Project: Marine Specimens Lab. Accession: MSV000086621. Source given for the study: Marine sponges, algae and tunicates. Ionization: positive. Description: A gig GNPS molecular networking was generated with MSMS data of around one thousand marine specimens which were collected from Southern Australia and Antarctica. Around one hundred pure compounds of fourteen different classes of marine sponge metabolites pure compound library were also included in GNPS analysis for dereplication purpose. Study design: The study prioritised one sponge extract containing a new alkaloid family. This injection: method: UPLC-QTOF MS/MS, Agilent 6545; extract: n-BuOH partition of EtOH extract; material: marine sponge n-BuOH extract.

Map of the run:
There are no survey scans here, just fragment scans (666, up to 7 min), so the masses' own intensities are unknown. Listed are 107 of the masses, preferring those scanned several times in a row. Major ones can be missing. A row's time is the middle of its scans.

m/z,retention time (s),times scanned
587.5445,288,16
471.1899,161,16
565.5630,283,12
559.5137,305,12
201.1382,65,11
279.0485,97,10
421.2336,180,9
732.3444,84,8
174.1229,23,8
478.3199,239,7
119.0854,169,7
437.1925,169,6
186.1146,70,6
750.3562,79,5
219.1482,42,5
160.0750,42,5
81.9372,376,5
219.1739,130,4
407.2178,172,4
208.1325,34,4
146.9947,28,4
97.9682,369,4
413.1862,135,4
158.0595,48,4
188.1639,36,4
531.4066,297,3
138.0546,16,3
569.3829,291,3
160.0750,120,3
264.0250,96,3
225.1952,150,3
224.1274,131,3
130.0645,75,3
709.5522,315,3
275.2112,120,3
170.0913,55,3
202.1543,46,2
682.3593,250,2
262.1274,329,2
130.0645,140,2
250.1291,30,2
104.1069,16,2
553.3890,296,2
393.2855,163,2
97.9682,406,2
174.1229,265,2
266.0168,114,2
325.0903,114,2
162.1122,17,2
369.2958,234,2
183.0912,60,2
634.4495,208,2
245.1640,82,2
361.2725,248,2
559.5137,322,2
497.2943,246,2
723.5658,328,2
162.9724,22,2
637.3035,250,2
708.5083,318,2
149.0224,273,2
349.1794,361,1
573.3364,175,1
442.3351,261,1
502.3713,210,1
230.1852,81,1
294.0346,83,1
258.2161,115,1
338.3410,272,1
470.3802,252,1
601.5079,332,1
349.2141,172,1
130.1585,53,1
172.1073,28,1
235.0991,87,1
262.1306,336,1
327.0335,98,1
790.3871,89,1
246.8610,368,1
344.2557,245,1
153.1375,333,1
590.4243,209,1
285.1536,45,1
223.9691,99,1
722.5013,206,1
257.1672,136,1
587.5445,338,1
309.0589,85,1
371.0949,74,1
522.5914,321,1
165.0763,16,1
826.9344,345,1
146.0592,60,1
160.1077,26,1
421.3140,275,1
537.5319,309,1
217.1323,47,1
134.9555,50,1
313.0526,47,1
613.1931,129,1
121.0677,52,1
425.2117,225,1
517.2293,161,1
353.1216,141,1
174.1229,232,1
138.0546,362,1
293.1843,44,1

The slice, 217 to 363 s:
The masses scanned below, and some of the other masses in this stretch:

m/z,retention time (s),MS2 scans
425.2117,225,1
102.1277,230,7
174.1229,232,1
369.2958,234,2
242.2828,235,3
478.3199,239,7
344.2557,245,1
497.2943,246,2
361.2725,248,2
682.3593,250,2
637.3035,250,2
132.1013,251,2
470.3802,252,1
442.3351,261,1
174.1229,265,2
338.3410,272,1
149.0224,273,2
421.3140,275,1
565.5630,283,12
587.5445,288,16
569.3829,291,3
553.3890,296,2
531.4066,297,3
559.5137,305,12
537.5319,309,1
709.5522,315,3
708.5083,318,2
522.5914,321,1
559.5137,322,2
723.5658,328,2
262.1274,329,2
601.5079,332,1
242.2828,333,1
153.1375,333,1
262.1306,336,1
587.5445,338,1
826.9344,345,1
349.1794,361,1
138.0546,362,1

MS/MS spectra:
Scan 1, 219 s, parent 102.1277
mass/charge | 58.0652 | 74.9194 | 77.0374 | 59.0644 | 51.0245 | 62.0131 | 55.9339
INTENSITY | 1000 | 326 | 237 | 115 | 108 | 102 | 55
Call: Ion C6H16N+, likely [M+H]+ of C6H15N; structure open. Likely class: Organonitrogen compounds. A better scan would help confirm this.
Structure candidates for C6H15N [M+H]+, most likely first:
  Triethylamine, CCN(CC)CC 0.35
  1,3-Dimethylbutylamine, CC(C)CC(C)N 0.08
  Dipropylamine, CCCNCCC 0.07
  N,N-dimethylbutylamine, CCCCN(C)C 0.06
  not listed 0.44

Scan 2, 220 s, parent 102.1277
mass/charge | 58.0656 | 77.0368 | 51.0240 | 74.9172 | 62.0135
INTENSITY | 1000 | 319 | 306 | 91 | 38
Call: Ion C6H16N+, likely [M+H]+ of C6H15N; structure open. Likely class: Organonitrogen compounds.
Structure candidates, most likely first:
  Triethylamine, CCN(CC)CC as [M+H]+ 0.40
  trimethyl(propyl)azanium, CCC[N+](C)(C)C as [M]+ 0.22
  N,N-dimethylbutylamine, CCCCN(C)C as [M+H]+ 0.05
  diethyl(dimethyl)azanium, CC[N+](C)(C)CC as [M]+ 0.04
  not listed 0.29

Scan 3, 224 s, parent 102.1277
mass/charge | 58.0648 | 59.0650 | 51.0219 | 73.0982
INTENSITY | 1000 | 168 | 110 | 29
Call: [M+H]+ of C6H15N, probably Triethylamine, CCN(CC)CC.
Structure candidates for C6H15N [M+H]+, most likely first:
  Triethylamine, CCN(CC)CC 0.76
  not listed 0.24

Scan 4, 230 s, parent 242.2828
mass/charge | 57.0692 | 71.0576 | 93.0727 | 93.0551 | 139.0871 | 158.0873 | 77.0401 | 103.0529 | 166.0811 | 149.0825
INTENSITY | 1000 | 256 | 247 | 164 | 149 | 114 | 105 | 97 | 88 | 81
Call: Tentative composition C16H36N+. Much of the strong signal is not assigned to this ion.

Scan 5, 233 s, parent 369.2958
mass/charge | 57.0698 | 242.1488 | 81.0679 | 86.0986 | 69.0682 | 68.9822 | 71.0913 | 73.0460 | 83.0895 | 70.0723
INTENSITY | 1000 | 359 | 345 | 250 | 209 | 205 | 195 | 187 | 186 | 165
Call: Tentative composition C22H41O4+. A better scan would help confirm this. Much of the strong signal is not assigned to this ion.

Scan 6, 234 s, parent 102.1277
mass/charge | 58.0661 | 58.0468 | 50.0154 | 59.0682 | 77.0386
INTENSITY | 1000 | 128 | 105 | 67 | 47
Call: Ion C6H16N+, likely [M+H]+ of C6H15N; structure open. Likely class: Organonitrogen compounds.
Structure candidates for C6H15N [M+H]+, most likely first:
  Triethylamine, CCN(CC)CC 0.30
  Dipropylamine, CCCNCCC 0.09
  1,3-Dimethylbutylamine, CC(C)CC(C)N 0.09
  not listed 0.52

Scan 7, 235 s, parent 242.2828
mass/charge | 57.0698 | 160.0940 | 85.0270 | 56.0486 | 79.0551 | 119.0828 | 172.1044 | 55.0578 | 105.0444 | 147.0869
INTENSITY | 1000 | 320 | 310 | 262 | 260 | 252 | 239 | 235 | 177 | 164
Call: Tentative composition C16H36N+. Much of the strong signal is not assigned to this ion.

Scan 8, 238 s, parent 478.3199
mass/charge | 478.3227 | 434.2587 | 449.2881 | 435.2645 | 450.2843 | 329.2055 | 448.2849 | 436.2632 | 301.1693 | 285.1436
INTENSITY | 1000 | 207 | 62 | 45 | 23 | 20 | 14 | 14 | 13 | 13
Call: Peaks explained: 434.2587 C30H32N3+, 301.1693 C21H21N2+. Ion C33H40N3+, likely [M+H]+ of C33H39N3; structure open.
Structure candidates, most likely first:
  CCN=C1C=CC(=C(c2ccc(N(CC)CC)cc2)c2ccc(N(CC)CC)cc2)c2ccccc21 as [M+H]+ 0.53
  cascade blue, CCNc1cc(C(=C2C=CC(=[N+](CC)CC)C=C2)c2ccc(N(CC)CC)cc2)cc2ccccc12 as [M]+ 0.08
  CCN=C1C=C(c2ccc(N(CC)CC)cc2)C(=Cc2ccc(N(CC)CC)cc2)c2ccccc21 as [M+H]+ 0.06
  not listed 0.33

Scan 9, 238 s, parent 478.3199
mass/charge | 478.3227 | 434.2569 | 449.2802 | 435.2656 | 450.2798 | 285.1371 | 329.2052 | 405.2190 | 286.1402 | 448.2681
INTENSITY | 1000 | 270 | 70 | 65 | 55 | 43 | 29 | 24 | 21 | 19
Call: Assigned product ions: 434.2569 C30H32N3+, 285.1371 C20H17N2+. Ion C33H40N3+, likely [M+H]+ of C33H39N3; structure open. Likely class: Benzene and substituted derivatives.
Structure candidates, most likely first:
  CCN=C1C=CC(=C(c2ccc(N(CC)CC)cc2)c2ccc(N(CC)CC)cc2)c2ccccc21 as [M+H]+ 0.53
  cascade blue, CCNc1cc(C(=C2C=CC(=[N+](CC)CC)C=C2)c2ccc(N(CC)CC)cc2)cc2ccccc12 as [M]+ 0.08
  CCN=C1C=C(c2ccc(N(CC)CC)cc2)C(=Cc2ccc(N(CC)CC)cc2)c2ccccc21 as [M+H]+ 0.06
  not listed 0.33

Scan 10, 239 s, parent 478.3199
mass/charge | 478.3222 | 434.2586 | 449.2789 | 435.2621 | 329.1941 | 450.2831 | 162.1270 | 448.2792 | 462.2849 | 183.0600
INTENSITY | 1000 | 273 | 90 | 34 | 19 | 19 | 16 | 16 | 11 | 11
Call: Tentative composition C33H40N3+. A better scan would help confirm this.
Structure candidates, most likely first:
  CCN=C1C=CC(=C(c2ccc(N(CC)CC)cc2)c2ccc(N(CC)CC)cc2)c2ccccc21 as [M+H]+ 0.31
  cascade blue, CCNc1cc(C(=C2C=CC(=[N+](CC)CC)C=C2)c2ccc(N(CC)CC)cc2)cc2ccccc12 as [M]+ 0.17
  CCN=C1C=CC(=C(c2ccc(N(CC)CC)cc2)c2cccc(N(CC)CC)c2)c2ccccc21 as [M+H]+ 0.04
  not listed 0.48

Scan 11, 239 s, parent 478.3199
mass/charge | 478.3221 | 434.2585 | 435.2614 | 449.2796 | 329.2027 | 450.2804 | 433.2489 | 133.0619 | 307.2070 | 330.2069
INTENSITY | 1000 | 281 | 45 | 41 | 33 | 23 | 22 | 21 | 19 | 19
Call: Fragments: 434.2585 C30H32N3+, 329.2027 C23H25N2+. Ion C33H40N3+, likely [M+H]+ of C33H39N3; structure open.
Structure candidates, most likely first:
  CCN=C1C=CC(=C(c2ccc(N(CC)CC)cc2)c2ccc(N(CC)CC)cc2)c2ccccc21 as [M+H]+ 0.38
  cascade blue, CCNc1cc(C(=C2C=CC(=[N+](CC)CC)C=C2)c2ccc(N(CC)CC)cc2)cc2ccccc12 as [M]+ 0.21
  CCN=C1C=CC(=C(c2ccc(N(CC)CC)cc2)c2cccc(N(CC)CC)c2)c2ccccc21 as [M+H]+ 0.05
  not listed 0.36

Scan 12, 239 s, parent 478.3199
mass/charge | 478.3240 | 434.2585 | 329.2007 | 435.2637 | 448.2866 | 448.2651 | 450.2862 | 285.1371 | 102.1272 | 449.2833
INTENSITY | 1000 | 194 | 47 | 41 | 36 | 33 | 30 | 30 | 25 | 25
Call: Ion C33H40N3+, likely [M+H]+ of C33H39N3; structure open.
Structure candidates, most likely first:
  CCN=C1C=CC(=C(c2ccc(N(CC)CC)cc2)c2ccc(N(CC)CC)cc2)c2ccccc21 as [M+H]+ 0.38
  cascade blue, CCNc1cc(C(=C2C=CC(=[N+](CC)CC)C=C2)c2ccc(N(CC)CC)cc2)cc2ccccc12 as [M]+ 0.13
  CCN=C1C=CC(=C(c2ccc(N(CC)CC)cc2)c2cccc(N(CC)CC)c2)c2ccccc21 as [M+H]+ 0.04
  not listed 0.45

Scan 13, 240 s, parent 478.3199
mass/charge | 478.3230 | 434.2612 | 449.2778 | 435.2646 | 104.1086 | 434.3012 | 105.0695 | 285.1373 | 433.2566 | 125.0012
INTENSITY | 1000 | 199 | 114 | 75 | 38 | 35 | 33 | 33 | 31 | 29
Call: Peaks explained: 434.2612 C30H32N3+, 105.0695 C8H9+. Ion C33H40N3+, likely [M+H]+ of C33H39N3; structure open.
Structure candidates, most likely first:
  CCN=C1C=CC(=C(c2ccc(N(CC)CC)cc2)c2ccc(N(CC)CC)cc2)c2ccccc21 as [M+H]+ 0.38
  cascade blue, CCNc1cc(C(=C2C=CC(=[N+](CC)CC)C=C2)c2ccc(N(CC)CC)cc2)cc2ccccc12 as [M]+ 0.15
  not listed 0.47

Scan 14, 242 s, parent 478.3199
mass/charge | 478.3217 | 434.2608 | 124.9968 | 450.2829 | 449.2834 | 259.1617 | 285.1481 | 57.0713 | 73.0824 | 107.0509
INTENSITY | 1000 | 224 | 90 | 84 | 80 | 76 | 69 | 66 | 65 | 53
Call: Tentative composition C33H40N3+. A better scan would help confirm this.

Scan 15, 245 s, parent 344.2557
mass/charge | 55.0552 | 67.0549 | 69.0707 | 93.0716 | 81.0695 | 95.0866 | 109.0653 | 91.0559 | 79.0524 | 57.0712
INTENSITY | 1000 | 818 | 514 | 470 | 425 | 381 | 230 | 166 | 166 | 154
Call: Ion C22H34NO2+, likely [M+H]+ of C22H33NO2; structure open.

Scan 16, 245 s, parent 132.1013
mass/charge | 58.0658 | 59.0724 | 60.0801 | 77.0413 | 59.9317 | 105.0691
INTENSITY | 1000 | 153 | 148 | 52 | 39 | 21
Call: Peaks explained: 60.0801 C3H10N+, 58.0658 C3H8N+. [M+H]+ of C6H13NO2; probably Beta-alanine betaine, C[N+](C)(C)CCC(=O)[O-] or a near isomer. Likely class: Organonitrogen compounds.

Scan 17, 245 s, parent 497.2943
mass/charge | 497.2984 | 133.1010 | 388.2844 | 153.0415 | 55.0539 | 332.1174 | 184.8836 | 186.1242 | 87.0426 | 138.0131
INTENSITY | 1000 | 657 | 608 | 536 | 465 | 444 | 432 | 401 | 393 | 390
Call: By mass alone: 133.1010 C10H13+, 87.0426 C4H7O2+, 55.0539 C4H7+. No formula scored well. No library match.

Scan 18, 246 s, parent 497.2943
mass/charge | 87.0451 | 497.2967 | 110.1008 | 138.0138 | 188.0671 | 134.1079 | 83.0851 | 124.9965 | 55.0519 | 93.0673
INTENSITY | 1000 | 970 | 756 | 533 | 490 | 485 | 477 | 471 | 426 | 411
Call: By mass alone: 87.0451 C4H7O2+, 83.0851 C6H11+. No formula scored well. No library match.

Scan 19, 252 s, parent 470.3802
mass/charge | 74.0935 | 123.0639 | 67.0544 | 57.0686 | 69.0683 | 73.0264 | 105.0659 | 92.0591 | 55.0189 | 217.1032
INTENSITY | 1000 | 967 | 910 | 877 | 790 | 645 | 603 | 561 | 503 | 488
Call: By mass alone: 69.0683 C5H9+, 67.0544 C5H7+, 57.0686 C4H9+, 55.0189 C3H3O+. No formula scored well. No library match.

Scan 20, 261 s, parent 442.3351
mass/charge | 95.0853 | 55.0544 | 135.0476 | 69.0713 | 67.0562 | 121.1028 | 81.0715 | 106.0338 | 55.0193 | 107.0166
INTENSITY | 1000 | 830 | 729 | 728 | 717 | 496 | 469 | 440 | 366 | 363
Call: By mass alone: 69.0713 C5H9+, 55.0544 C4H7+. No formula scored well. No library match.

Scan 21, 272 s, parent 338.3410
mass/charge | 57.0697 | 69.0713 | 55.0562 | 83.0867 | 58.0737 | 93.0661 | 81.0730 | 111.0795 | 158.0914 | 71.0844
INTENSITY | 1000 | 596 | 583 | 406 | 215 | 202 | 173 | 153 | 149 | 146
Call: The ion is C22H44NO+.

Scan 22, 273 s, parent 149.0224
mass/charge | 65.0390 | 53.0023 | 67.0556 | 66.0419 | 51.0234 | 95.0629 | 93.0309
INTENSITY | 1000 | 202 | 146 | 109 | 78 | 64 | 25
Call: The ion is C8H5O3+.

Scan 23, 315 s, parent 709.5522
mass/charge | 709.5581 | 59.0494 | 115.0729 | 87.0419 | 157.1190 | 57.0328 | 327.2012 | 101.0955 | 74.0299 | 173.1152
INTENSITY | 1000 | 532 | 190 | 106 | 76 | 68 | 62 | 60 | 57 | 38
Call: By mass alone: 59.0494 C3H7O+, 57.0328 C3H5O+. No formula scored well. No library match.

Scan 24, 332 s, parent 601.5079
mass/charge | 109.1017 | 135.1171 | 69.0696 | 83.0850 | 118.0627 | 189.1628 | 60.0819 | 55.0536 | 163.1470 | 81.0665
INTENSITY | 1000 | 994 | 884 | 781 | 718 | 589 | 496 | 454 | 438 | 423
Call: By mass alone: 135.1171 C10H15+, 109.1017 C8H13+, 83.0850 C6H11+, 69.0696 C5H9+, 60.0819 C3H10N+. No formula scored well. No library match.

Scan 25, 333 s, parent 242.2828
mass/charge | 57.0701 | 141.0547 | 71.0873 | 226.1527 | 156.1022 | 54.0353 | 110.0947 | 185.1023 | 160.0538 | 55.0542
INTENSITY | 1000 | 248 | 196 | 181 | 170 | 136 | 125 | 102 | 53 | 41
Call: Fragment formulas: 57.0701 C4H9+, 55.0542 C4H7+. The ion is C16H36N+.

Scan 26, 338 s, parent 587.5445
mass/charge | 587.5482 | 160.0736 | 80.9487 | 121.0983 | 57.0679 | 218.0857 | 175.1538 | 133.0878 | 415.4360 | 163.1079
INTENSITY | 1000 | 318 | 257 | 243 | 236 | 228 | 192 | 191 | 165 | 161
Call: No formula scored well. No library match.

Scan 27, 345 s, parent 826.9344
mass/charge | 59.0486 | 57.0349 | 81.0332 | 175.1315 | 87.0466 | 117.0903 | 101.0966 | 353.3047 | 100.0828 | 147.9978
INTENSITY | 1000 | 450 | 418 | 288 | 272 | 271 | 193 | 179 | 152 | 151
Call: By mass alone: 59.0486 C3H7O+, 57.0349 C3H5O+. No formula scored well. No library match.

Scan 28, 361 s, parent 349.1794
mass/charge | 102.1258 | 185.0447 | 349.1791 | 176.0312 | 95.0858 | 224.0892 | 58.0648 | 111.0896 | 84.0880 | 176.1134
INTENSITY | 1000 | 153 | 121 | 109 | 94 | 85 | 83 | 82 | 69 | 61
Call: By mass alone: 95.0858 C7H11+, 58.0648 C3H8N+. No formula scored well. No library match.

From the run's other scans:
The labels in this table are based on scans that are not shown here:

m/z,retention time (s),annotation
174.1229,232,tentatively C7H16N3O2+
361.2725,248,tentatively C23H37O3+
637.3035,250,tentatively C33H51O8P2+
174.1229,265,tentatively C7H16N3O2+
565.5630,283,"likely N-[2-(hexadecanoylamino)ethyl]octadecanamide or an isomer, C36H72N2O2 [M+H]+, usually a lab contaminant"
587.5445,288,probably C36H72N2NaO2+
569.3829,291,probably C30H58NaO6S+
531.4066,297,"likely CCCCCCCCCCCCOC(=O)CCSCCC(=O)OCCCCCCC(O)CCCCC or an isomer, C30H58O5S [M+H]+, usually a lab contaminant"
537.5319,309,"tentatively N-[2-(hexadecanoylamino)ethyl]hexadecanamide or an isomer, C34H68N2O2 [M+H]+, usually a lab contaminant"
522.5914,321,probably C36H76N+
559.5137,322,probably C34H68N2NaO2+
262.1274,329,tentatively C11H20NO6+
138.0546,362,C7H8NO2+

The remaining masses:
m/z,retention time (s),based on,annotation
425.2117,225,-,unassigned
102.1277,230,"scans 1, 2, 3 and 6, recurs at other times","likely Triethylamine, C6H15N [M+H]+, usually a lab contaminant (perhaps background, or a peak's tail)"
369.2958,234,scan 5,tentatively C22H41O4+ (the spectrum may be mixed)
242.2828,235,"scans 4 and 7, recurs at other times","tentatively C16H36N+ (the spectrum may be mixed) (perhaps background, or a peak's tail)"
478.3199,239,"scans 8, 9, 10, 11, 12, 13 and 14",probably C33H39N3 [M+H]+
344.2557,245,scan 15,probably C22H33NO2 [M+H]+
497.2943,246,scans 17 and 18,unassigned
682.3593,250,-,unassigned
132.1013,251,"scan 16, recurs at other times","likely Beta-alanine betaine or an isomer, C6H13NO2 [M+H]+ (perhaps background, or a peak's tail)"
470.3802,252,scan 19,unassigned
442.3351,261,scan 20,unassigned
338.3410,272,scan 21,C22H44NO+
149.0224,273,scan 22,C8H5O3+
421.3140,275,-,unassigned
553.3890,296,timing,"probably [M+Na]+ of the molecule that gives 531.4066 (likely CCCCCCCCCCCCOC(=O)CCSCCC(=O)OCCCCCCC(O)CCCCC or an isomer), usually a lab contaminant"
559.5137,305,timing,"probably [M+Na]+ of the molecule that gives 537.5319 (tentatively N-[2-(hexadecanoylamino)ethyl]hexadecanamide or an isomer), usually a lab contaminant"
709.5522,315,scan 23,unassigned
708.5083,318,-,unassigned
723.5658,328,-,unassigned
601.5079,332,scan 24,unassigned
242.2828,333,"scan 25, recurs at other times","probably C16H36N+ (perhaps background, or a peak's tail)"
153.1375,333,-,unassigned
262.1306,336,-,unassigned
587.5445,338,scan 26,unassigned
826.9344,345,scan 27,unassigned
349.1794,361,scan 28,unassigned

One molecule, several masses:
- At 297 s, 2 masses probably come from one molecule, likely CCCCCCCCCCCCOC(=O)CCSCCC(=O)OCCCCCCC(O)CCCCC or an isomer (C30H58O5S), usually a lab contaminant: 531.4066 [M+H]+ and 553.3890 [M+Na]+.
- At 309 s, 2 masses probably come from one molecule, tentatively N-[2-(hexadecanoylamino)ethyl]hexadecanamide or an isomer (C34H68N2O2), usually a lab contaminant: 537.5319 [M+H]+ and 559.5137 [M+Na]+.